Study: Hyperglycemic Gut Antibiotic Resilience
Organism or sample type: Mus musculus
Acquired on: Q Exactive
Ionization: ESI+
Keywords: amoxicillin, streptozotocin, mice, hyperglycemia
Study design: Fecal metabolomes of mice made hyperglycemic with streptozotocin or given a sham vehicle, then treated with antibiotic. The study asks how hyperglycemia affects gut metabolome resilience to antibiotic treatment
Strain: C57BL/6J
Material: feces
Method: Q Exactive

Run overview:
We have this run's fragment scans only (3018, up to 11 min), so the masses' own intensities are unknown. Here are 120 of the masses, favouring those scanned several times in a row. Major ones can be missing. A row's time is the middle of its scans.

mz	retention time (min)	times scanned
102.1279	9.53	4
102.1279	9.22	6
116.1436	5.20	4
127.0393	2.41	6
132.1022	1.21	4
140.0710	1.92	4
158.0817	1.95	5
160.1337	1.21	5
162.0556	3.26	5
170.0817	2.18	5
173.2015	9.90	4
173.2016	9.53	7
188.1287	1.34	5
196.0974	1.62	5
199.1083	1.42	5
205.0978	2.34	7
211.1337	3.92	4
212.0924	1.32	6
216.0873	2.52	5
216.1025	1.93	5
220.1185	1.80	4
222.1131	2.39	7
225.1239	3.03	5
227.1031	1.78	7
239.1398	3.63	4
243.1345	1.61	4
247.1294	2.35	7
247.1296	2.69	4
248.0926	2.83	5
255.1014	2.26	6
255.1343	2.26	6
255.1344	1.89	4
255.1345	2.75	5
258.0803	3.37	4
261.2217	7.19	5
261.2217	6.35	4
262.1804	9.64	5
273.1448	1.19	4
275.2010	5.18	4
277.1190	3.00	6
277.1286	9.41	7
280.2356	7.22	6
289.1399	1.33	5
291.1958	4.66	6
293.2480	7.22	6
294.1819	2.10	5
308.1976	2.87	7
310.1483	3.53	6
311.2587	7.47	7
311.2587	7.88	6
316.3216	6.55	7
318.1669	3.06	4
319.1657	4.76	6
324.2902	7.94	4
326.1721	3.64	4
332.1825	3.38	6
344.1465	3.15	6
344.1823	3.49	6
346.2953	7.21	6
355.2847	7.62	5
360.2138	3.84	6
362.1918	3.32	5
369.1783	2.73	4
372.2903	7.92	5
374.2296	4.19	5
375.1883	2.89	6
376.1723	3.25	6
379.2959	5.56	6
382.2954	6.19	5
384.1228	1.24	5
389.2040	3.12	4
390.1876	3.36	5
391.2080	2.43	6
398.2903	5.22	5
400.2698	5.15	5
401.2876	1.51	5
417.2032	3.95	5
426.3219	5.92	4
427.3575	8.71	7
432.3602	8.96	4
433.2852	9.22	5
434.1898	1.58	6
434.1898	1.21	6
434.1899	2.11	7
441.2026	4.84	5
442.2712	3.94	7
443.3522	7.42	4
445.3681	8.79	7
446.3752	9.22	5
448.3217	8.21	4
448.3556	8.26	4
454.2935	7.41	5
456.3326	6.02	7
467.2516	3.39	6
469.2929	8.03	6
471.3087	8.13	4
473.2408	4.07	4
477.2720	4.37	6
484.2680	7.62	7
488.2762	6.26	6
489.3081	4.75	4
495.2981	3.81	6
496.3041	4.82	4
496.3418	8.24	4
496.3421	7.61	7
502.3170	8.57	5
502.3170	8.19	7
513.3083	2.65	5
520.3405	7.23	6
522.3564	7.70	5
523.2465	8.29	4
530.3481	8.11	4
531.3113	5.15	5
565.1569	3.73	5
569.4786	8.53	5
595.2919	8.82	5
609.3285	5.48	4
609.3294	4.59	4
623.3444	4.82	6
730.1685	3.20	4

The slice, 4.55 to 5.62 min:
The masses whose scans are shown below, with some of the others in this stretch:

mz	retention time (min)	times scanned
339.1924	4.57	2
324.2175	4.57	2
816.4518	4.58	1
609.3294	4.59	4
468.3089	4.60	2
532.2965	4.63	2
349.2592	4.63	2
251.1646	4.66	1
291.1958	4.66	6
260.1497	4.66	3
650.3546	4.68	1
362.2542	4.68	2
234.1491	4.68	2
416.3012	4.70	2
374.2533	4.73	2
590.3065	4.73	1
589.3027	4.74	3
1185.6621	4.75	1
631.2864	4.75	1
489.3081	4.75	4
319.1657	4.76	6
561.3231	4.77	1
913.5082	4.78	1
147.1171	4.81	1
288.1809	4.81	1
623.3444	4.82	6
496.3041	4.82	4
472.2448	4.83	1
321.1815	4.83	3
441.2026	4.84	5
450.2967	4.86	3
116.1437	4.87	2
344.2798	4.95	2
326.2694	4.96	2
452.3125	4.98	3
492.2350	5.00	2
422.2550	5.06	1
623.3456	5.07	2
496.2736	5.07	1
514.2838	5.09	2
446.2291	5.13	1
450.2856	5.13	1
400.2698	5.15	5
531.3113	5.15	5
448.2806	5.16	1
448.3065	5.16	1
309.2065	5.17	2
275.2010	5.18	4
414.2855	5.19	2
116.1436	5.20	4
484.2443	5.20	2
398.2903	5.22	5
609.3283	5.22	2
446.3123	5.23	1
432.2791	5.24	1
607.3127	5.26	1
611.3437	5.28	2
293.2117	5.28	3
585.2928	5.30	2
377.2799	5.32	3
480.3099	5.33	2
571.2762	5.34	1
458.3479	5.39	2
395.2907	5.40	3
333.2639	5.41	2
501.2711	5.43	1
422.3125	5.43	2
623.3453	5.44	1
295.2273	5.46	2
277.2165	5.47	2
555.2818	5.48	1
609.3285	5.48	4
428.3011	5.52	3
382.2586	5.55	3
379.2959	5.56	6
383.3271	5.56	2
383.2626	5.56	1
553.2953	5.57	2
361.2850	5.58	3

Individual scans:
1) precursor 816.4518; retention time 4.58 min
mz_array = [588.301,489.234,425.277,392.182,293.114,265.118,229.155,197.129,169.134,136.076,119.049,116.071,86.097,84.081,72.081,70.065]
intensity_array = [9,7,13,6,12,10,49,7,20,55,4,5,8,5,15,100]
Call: C40H62N7O11+; most likely C40H61N7O11 as [M+H]+. No structure assigned. Confidence 0.89. Likely class: Carboxylic acids and derivatives.
Annotated peaks:
m/z 70.065 C4H8N+
m/z 72.081 C4H10N+
m/z 84.081 C5H10N+
m/z 86.097 C5H12N+
m/z 116.071 C5H10NO2+
m/z 119.049 C8H7O+
m/z 136.076 C8H10NO+
m/z 169.134 C9H17N2O+
m/z 197.129 C10H17N2O2+
m/z 229.155 C11H21N2O3+
m/z 265.118 C13H17N2O4+
m/z 425.277 C21H37N4O5+

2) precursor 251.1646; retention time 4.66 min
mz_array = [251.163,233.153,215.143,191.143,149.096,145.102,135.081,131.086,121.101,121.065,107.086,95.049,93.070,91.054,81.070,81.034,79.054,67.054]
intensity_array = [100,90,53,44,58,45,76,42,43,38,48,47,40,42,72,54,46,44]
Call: Mass differences fit H2O to 233.153, 2 H2O to 215.143, C2H4O2 to 191.143. Small ions: 149.096 C10H13O+, 145.102 C11H13+, 135.081 C9H11O+, 131.086 C10H11+, 121.101 C9H13+, 121.065 C8H9O+, 107.086 C8H11+, 95.049 C6H7O+, 93.070 C7H9+, 91.054 C7H7+, 81.070 C6H9+, 81.034 C5H5O+, 79.054 C6H7+, 67.054 C5H7+. Often a marker: 91.054 (benzyl or tropylium); isomers are possible.

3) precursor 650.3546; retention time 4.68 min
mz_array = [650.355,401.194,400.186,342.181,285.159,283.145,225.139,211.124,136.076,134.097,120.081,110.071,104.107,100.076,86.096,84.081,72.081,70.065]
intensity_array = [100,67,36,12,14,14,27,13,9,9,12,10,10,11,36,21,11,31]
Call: Ion formula probably C35H48N5O7+. Confidence 0.56.
Annotated peaks:
m/z 70.065 C4H8N+
m/z 72.081 C4H10N+
m/z 84.081 C5H10N+
m/z 86.096 C5H12N+
m/z 100.076 C5H10NO+
m/z 104.107 C5H14NO+
m/z 110.071 C5H8N3+
m/z 120.081 C8H10N+
m/z 134.097 C9H12N+
m/z 136.076 C8H10NO+
m/z 211.124 C14H15N2+
m/z 225.139 C15H17N2+
m/z 283.145 C17H19N2O2+
m/z 285.159 C15H19N5O+•
m/z 342.181 C19H24N3O3+
m/z 400.186 C21H26N3O5+
m/z 401.194 C21H27N3O5+•
m/z 650.355 C35H48N5O7+ precursor

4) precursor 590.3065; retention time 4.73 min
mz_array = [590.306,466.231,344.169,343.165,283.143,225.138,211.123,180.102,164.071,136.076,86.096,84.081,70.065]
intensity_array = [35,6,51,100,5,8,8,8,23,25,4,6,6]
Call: Tentatively C=CC1=C(C)C(CC2=NC(=Cc3[nH]c(CC4NC(=O)C(C)=C4CC)c(C)c3CCC(=O)O)C(CCC(=O)O)=C2C)NC1=O (C33H40N4O6, [M+H]+). Confidence 0.54. Likely class: Tetrapyrroles and derivatives. What was isolated is the M+1 isotope of that ion.

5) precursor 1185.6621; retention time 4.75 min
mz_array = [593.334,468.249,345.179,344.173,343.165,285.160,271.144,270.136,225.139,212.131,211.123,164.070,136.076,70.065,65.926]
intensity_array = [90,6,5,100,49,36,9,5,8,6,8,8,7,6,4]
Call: Ion formula probably C66H89N8O12+. Another ion of the same compound would help confirm this. Confidence 0.73.
Annotated peaks:
m/z 70.065 C4H8N+
m/z 136.076 C8H10NO+
m/z 164.070 C9H10NO2+
m/z 211.123 C14H15N2+
m/z 225.139 C15H17N2+
m/z 271.144 C16H19N2O2+
m/z 285.160 C17H21N2O2+
m/z 343.165 C19H23N2O4+
m/z 344.173 C17H22N5O3+

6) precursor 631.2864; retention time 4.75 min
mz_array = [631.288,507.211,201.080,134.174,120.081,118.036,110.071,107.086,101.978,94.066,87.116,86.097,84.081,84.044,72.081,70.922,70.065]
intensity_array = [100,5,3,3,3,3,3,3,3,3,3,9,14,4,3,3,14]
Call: Small ions: 120.081 C8H10N+, 110.071 C5H8N3+, 107.086 C8H11+, 87.116 C6H15+, 86.097 C5H12N+, 84.081 C5H10N+, 84.044 C4H6NO+, 72.081 C4H10N+, 70.065 C4H8N+. Often a marker: 120.081 (phenylalanine immonium), 110.071 (histidine immonium), 86.097 (leucine or isoleucine immonium); isomers are possible.

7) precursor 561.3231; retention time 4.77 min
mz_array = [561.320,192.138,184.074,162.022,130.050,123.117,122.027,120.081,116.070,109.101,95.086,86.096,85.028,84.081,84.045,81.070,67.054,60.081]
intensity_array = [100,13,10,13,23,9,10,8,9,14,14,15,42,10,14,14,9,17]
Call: Small ions: 130.050 C5H8NO3+, 123.117 C9H15+, 120.081 C8H10N+, 116.070 C5H10NO2+, 109.101 C8H13+, 95.086 C7H11+, 86.096 C5H12N+, 85.028 C4H5O2+, 84.081 C5H10N+, 84.045 C4H6NO+, 81.070 C6H9+, 67.054 C5H7+, 60.081 C3H10N+. Often a marker: 120.081 (phenylalanine immonium), 85.028 (the acylcarnitine marker), 84.081 (lysine or pipecolate immonium); isomers are possible.

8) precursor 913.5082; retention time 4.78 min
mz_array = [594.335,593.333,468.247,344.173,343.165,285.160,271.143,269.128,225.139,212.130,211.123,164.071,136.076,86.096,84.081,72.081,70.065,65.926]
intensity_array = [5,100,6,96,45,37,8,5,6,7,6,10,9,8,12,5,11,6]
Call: Small ions: 136.076 C8H10NO+, 86.096 C5H12N+, 84.081 C5H10N+, 72.081 C4H10N+, 70.065 C4H8N+.

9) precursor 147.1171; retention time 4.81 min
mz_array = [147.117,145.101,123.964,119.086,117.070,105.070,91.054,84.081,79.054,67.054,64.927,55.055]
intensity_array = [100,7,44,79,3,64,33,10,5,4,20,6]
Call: Mass differences fit C2H4 to 119.086, C3H6 to 105.070, C4H8 to 91.054. Small ions: 145.101 C11H13+, 119.086 C9H11+, 105.070 C8H9+, 91.054 C7H7+, 79.054 C6H7+, 67.054 C5H7+, 55.055 C4H7+. Often a marker: 91.054 (benzyl or tropylium); isomers are possible.

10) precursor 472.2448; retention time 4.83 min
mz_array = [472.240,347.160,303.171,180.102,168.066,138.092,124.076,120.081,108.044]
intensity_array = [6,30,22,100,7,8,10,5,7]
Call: Ion formula probably C25H34N3O6+. The call may need more than this one scan. Confidence 0.62.
Annotated peaks:
m/z 108.044 C6H6NO+
m/z 120.081 C8H10N+
m/z 124.076 C7H10NO+
m/z 138.092 C8H12NO+
m/z 168.066 C8H10NO3+
m/z 180.102 C10H14NO2+
m/z 303.171 C17H23N2O3+
m/z 347.160 C18H23N2O5+
m/z 472.240 C25H34N3O6+ precursor
Chance of each structure for C25H33N3O6 [M+H]+:
O=C(C=Cc1ccc(O)c(O)c1)NCCCCNCCCNC(=O)CCc1ccc(O)c(O)c1, p=0.10
NCCCCN(CCCNC(=O)CCc1ccc(O)c(O)c1)C(=O)C=Cc1ccc(O)c(O)c1 (in silico), p=0.03
none of these, p=0.87

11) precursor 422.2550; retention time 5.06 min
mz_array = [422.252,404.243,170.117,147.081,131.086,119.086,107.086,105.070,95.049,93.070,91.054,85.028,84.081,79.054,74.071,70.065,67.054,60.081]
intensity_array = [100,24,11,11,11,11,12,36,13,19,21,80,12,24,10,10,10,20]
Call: Tentatively the lipid CAR 16:5;O2 (C23H35NO6, [M+H]+). Confidence 0.50.
Annotated peaks:
m/z 60.081 C3H10N+
m/z 67.054 C5H7+
m/z 70.065 C4H8N+
m/z 79.054 C6H7+
m/z 84.081 C5H10N+
m/z 85.028 C4H5O2+
m/z 91.054 C7H7+
m/z 93.070 C7H9+
m/z 95.049 C6H7O+
m/z 105.070 C8H9+
m/z 107.086 C8H11+
m/z 119.086 C9H11+
m/z 131.086 C10H11+
m/z 147.081 C10H11O+
m/z 170.117 C9H16NO2+
m/z 404.243 C23H34NO5+
m/z 422.252 C23H36NO6+ precursor

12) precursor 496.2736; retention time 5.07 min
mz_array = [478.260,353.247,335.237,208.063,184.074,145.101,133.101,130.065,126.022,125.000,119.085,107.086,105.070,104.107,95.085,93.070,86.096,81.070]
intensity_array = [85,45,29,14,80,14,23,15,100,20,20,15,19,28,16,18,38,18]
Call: Small ions: 145.101 C11H13+, 133.101 C10H13+, 130.065 C9H8N+, 119.085 C9H11+, 107.086 C8H11+, 105.070 C8H9+, 104.107 C5H14NO+, 95.085 C7H11+, 93.070 C7H9+, 86.096 C5H12N+, 81.070 C6H9+. Often a marker: 130.065 (indole methylene), 104.107 (choline); isomers are possible.

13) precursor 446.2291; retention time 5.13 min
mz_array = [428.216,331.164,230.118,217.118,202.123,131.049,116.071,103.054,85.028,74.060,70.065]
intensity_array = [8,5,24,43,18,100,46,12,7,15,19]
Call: C23H32N3O6+; most likely C23H31N3O6 as [M+H]+. No structure assigned. Confidence 0.87.
Annotated peaks:
m/z 70.065 C4H8N+
m/z 74.060 C3H8NO+
m/z 85.028 C4H5O2+
m/z 103.054 C8H7+
m/z 116.071 C5H10NO2+
m/z 131.049 C9H7O+
m/z 202.123 C13H16NO+
m/z 217.118 C9H17N2O4+
m/z 230.118 C14H16NO2+
m/z 331.164 C18H23N2O4+
Chance of each structure for C23H31N3O6 [M+H]+:
CC(C)C(NC(=O)C=Cc1ccccc1)C(=O)NC(C(=O)N1CCCC1C(=O)O)C(C)O (in silico), p=0.12
none of these, p=0.88

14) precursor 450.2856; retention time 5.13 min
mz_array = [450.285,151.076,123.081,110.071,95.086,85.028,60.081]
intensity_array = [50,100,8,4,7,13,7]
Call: Ion formula probably C25H40NO6+. Confidence 0.66.
Annotated peaks:
m/z 60.081 C3H10N+
m/z 85.028 C4H5O2+
m/z 95.086 C7H11+
m/z 123.081 C8H11O+
m/z 151.076 C9H11O2+
m/z 450.285 C25H40NO6+ precursor

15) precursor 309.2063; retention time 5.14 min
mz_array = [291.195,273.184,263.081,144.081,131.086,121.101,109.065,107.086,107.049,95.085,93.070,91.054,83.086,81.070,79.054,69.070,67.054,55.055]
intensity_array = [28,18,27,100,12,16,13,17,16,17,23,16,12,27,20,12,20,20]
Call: Mass differences fit H2O to 291.195, 2 H2O to 273.184. Small ions: 144.081 C10H10N+, 131.086 C10H11+, 121.101 C9H13+, 109.065 C7H9O+, 107.086 C8H11+, 107.049 C7H7O+, 95.085 C7H11+, 93.070 C7H9+, 91.054 C7H7+, 83.086 C6H11+, 81.070 C6H9+, 79.054 C6H7+, 69.070 C5H9+, 67.054 C5H7+, 55.055 C4H7+. Often a marker: 91.054 (benzyl or tropylium); isomers are possible.

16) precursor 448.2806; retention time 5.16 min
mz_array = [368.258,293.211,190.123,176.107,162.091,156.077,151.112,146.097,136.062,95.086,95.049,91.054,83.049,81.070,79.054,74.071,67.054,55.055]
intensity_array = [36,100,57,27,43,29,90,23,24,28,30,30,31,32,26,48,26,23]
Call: Ranked ion formulas (unconfirmed): C24H38N3O5+ 0.42. Small ions: 156.077 C6H10N3O2+, 151.112 C10H15O+, 146.097 C10H12N+, 95.086 C7H11+, 95.049 C6H7O+, 91.054 C7H7+, 83.049 C5H7O+, 81.070 C6H9+, 79.054 C6H7+, 74.071 C2H8N3+, 67.054 C5H7+, 55.055 C4H7+. Often a marker: 91.054 (benzyl or tropylium); isomers are possible.

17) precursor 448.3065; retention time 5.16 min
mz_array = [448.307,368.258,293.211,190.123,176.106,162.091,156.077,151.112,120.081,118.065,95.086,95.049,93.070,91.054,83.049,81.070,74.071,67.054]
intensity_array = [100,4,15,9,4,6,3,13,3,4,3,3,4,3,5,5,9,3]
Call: Ion formula probably C26H42NO5+. The call may need more than this one scan. Confidence 0.69.
Annotated peaks:
m/z 67.054 C5H7+
m/z 81.070 C6H9+
m/z 83.049 C5H7O+
m/z 91.054 C7H7+
m/z 93.070 C7H9+
m/z 95.049 C6H7O+
m/z 95.086 C7H11+
m/z 118.065 C8H8N+
m/z 120.081 C8H10N+
m/z 151.112 C10H15O+
m/z 162.091 C10H12NO+
m/z 176.106 C11H14NO+
m/z 190.123 C12H16NO+
m/z 293.211 C18H29O3+
m/z 368.258 C24H34NO2+
m/z 448.307 C26H42NO5+ precursor

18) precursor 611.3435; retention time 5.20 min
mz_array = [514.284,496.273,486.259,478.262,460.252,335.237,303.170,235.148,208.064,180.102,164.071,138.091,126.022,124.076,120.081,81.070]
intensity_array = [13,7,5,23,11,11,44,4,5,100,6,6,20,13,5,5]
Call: Small ions: 138.091 C8H12NO+, 124.076 C7H10NO+, 120.081 C8H10N+.

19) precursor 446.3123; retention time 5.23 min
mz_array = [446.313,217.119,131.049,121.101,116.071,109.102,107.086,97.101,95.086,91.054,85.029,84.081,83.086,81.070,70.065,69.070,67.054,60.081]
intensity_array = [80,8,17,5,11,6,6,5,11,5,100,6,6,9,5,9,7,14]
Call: Likely the lipid CAR 16:1;O3 (C23H43NO7, [M+H]+). Confidence 0.82.
Annotated peaks:
m/z 60.081 C3H10N+
m/z 67.054 C5H7+
m/z 69.070 C5H9+
m/z 70.065 C4H8N+
m/z 81.070 C6H9+
m/z 83.086 C6H11+
m/z 84.081 C5H10N+
m/z 85.029 C4H5O2+
m/z 91.054 C7H7+
m/z 95.086 C7H11+
m/z 97.101 C7H13+
m/z 107.086 C8H11+
m/z 109.102 C8H13+
m/z 116.071 C5H10NO2+
m/z 121.101 C9H13+
m/z 131.049 C9H7O+
m/z 446.313 C23H44NO7+ precursor

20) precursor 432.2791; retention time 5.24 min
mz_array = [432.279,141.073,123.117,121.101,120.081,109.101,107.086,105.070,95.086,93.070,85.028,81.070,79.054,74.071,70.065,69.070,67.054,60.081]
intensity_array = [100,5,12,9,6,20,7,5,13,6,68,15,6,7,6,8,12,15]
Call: Ranked ion formulas (unconfirmed): C22H42NO5S+ 0.79. If right, neutral C22H41NO5S, [M+H]+. Assuming C22H42NO5S+: assigned ions: 141.073 C8H13S+, 123.117 C9H15+, 121.101 C9H13+, 120.081 C8H10N+, 109.101 C8H13+, 107.086 C8H11+, 105.070 C8H9+, 95.086 C7H11+, 93.070 C7H9+, 85.028 C4H5O2+, 81.070 C6H9+, 79.054 C6H7+, 70.065 C4H8N+, 69.070 C5H9+, 67.054 C5H7+, 60.081 C3H10N+.

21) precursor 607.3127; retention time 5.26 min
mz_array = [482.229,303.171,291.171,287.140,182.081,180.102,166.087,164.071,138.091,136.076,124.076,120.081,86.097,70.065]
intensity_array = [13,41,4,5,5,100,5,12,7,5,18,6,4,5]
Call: C33H43N4O7+; most likely C33H42N4O7 as [M+H]+. No structure assigned. Confidence 0.80.
Annotated peaks:
m/z 70.065 C4H8N+
m/z 86.097 C5H12N+
m/z 120.081 C8H10N+
m/z 124.076 C7H10NO+
m/z 136.076 C8H10NO+
m/z 138.091 C8H12NO+
m/z 164.071 C9H10NO2+
m/z 166.087 C9H12NO2+
m/z 180.102 C10H14NO2+
m/z 182.081 C9H12NO3+
m/z 287.140 C16H19N2O3+
m/z 291.171 C16H23N2O3+
m/z 303.171 C17H23N2O3+
m/z 482.229 C26H32N3O6+

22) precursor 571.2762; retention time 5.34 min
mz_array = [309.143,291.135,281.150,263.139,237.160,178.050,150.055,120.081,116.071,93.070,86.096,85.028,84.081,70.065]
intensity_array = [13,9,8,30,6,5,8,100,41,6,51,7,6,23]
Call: Small ions: 120.081 C8H10N+, 116.071 C5H10NO2+, 93.070 C7H9+, 86.096 C5H12N+, 85.028 C4H5O2+, 84.081 C5H10N+, 70.065 C4H8N+. Often a marker: 120.081 (phenylalanine immonium), 86.096 (leucine or isoleucine immonium), 70.065 (proline immonium); isomers are possible.

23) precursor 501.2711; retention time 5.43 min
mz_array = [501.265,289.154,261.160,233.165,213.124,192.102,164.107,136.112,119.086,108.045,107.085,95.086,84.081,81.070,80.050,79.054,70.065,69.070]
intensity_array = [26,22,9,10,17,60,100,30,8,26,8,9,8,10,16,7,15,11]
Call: Ion formula probably C26H37N4O6+. Confidence 0.51.
Annotated peaks:
m/z 69.070 C5H9+
m/z 70.065 C4H8N+
m/z 79.054 C6H7+
m/z 80.050 C5H6N+
m/z 81.070 C6H9+
m/z 84.081 C5H10N+
m/z 95.086 C7H11+
m/z 107.085 C8H11+
m/z 108.045 C6H6NO+
m/z 119.086 C9H11+
m/z 136.112 C9H14N+
m/z 164.107 C10H14NO+
m/z 192.102 C11H14NO2+
m/z 213.124 C10H17N2O3+
m/z 233.165 C14H21N2O+
m/z 261.160 C15H21N2O2+
m/z 289.154 C16H21N2O3+

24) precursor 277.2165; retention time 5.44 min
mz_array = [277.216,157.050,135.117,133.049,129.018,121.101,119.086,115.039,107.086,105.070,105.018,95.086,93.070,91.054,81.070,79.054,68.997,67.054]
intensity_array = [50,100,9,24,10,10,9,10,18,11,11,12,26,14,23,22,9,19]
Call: The ion is C18H29O2+.

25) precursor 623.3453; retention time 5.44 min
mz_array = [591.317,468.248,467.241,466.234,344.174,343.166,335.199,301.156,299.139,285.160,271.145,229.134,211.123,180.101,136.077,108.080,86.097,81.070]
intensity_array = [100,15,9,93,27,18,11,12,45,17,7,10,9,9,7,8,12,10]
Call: Ion formula probably C34H47N4O7+. Confidence 0.72.
Annotated peaks:
m/z 81.070 C6H9+
m/z 86.097 C5H12N+
m/z 108.080 C7H10N+
m/z 136.077 C8H10NO+
m/z 180.101 C10H14NO2+
m/z 211.123 C14H15N2+
m/z 229.134 C14H17N2O+
m/z 271.145 C16H19N2O2+
m/z 285.160 C17H21N2O2+
m/z 299.139 C17H19N2O3+
m/z 301.156 C17H21N2O3+
m/z 335.199 C21H25N3O+•
m/z 343.166 C19H23N2O4+
m/z 344.174 C19H24N2O4+•
m/z 466.234 C26H32N3O5+
m/z 591.317 C33H43N4O6+

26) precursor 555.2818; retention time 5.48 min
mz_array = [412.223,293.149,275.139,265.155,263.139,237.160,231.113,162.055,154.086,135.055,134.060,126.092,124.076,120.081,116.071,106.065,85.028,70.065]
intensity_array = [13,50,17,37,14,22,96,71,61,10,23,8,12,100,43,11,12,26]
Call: Ion formula probably C29H39N4O7+. Confidence 0.56.
Annotated peaks:
m/z 70.065 C4H8N+
m/z 85.028 C4H5O2+
m/z 106.065 C7H8N+
m/z 116.071 C5H10NO2+
m/z 120.081 C8H10N+
m/z 124.076 C7H10NO+
m/z 126.092 C7H12NO+
m/z 134.060 C8H8NO+
m/z 135.055 C7H7N2O+
m/z 154.086 C8H12NO2+
m/z 162.055 C9H8NO2+
m/z 231.113 C13H15N2O2+
m/z 237.160 C13H21N2O2+
m/z 263.139 C14H19N2O3+
m/z 265.155 C14H21N2O3+
m/z 275.139 C15H19N2O3+
m/z 293.149 C15H21N2O4+
m/z 412.223 C23H30N3O4+

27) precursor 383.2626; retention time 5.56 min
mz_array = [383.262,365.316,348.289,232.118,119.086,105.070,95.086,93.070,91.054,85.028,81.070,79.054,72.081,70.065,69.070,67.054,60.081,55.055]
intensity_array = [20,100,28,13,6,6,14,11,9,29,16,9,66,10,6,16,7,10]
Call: Small ions: 119.086 C9H11+, 105.070 C8H9+, 95.086 C7H11+, 93.070 C7H9+, 91.054 C7H7+, 85.028 C4H5O2+, 81.070 C6H9+, 79.054 C6H7+, 72.081 C4H10N+, 70.065 C4H8N+, 69.070 C5H9+, 67.054 C5H7+, 60.081 C3H10N+, 55.055 C4H7+. Often a marker: 85.028 (the acylcarnitine marker); isomers are possible.

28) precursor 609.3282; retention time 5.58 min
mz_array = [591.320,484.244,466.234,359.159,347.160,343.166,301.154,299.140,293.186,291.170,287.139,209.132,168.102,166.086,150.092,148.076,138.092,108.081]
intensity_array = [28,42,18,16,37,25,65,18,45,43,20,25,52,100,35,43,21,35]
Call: C33H45N4O7+; most likely C33H44N4O7 as [M+H]+. No structure assigned. Confidence 0.86. Likely class: Tetrapyrroles and derivatives.
Annotated peaks:
m/z 108.081 C7H10N+
m/z 138.092 C8H12NO+
m/z 148.076 C9H10NO+
m/z 150.092 C9H12NO+
m/z 166.086 C9H12NO2+
m/z 168.102 C9H14NO2+
m/z 209.132 C16H17+
m/z 287.139 C16H19N2O3+
m/z 291.170 C16H23N2O3+
m/z 293.186 C16H25N2O3+
m/z 299.140 C17H19N2O3+
m/z 301.154 C17H21N2O3+
m/z 343.166 C19H23N2O4+
m/z 347.160 C18H23N2O5+
m/z 359.159 C19H23N2O5+
m/z 466.234 C26H32N3O5+
m/z 484.244 C26H34N3O6+
m/z 591.320 C33H43N4O6+

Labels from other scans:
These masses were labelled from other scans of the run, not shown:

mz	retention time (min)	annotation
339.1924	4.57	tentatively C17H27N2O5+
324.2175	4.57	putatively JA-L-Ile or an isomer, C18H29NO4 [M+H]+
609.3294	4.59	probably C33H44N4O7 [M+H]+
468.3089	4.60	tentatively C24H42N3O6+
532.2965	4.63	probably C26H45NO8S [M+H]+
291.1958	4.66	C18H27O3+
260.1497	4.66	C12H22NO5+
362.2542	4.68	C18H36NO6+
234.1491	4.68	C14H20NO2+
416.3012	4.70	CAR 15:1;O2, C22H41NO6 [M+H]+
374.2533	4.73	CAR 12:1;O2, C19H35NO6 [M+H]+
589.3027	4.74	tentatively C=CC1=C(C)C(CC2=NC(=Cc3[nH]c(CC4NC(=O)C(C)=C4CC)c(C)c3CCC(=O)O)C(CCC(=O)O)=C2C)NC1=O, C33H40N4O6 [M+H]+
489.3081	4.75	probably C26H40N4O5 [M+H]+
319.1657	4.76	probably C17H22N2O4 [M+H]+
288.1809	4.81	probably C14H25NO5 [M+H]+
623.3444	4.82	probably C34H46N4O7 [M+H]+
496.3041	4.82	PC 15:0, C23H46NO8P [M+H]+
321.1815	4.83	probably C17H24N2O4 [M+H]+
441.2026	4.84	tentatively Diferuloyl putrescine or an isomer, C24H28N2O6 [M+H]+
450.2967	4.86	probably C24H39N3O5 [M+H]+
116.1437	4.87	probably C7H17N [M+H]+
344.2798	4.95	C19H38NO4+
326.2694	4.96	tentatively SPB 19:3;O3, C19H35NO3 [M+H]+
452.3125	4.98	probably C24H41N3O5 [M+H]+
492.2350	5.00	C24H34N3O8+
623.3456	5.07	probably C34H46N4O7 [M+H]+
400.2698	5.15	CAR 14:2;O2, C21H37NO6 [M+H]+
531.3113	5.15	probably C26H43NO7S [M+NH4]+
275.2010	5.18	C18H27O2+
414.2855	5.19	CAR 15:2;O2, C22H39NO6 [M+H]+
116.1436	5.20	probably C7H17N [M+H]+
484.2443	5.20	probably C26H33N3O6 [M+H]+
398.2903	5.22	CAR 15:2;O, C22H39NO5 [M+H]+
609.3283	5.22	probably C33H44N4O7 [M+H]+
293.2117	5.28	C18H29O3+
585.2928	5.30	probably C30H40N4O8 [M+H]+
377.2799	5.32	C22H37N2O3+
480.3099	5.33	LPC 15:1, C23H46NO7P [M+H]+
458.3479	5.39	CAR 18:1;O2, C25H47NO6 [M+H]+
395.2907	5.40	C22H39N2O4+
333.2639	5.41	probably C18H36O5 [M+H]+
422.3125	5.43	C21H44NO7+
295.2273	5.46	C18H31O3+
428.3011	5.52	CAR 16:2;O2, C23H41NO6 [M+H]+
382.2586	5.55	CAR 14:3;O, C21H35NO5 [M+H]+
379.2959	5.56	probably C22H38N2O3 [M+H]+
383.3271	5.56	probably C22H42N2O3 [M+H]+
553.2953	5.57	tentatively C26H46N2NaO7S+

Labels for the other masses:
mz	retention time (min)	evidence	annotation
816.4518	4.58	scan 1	probably C40H61N7O11 [M+H]+
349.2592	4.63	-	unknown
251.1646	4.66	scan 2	unknown
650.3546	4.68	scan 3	tentatively C35H48N5O7+
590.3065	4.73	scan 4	perhaps an isotope peak of C33H41N4O6+
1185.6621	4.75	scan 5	tentatively C66H89N8O12+
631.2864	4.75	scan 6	unknown
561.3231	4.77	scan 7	unknown
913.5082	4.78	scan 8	unknown
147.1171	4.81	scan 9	unknown
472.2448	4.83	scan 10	tentatively C25H34N3O6+
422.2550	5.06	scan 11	tentatively CAR 16:5;O2, C23H35NO6 [M+H]+
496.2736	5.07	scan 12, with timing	probably [M+H-H2O]+ of the molecule that gives 531.3113 (C26H43NO7S)
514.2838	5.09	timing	probably [M+H]+ of the molecule that gives 531.3113 (C26H43NO7S)
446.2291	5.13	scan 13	probably C23H31N3O6 [M+H]+
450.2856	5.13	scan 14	tentatively C25H40NO6+
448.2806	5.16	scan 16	unknown
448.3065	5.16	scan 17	tentatively C26H42NO5+
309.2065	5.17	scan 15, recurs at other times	unknown (perhaps background, or a peak's tail)
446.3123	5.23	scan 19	likely CAR 16:1;O3, C23H43NO7 [M+H]+
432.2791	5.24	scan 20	unknown
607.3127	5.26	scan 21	probably C33H42N4O7 [M+H]+
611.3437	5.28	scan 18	unknown
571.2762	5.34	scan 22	unknown
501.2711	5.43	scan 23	tentatively C26H37N4O6+
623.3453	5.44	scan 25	tentatively C34H47N4O7+
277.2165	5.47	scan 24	probably C18H29O2+
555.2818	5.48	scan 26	tentatively C29H39N4O7+
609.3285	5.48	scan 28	probably C33H44N4O7 [M+H]+
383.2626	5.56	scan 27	unknown
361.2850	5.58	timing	probably [M+H-H2O]+ of the molecule that gives 379.2959 (C22H38N2O3)

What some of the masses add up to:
- At 5.15 min, 3 masses probably come from one molecule, C26H43NO7S: 531.3113 [M+NH4]+, 514.2838 [M+H]+ and 496.2736 [M+H-H2O]+.
- At 5.56 min, 2 masses probably come from one molecule, C22H38N2O3: 379.2959 [M+H]+ and 361.2850 [M+H-H2O]+.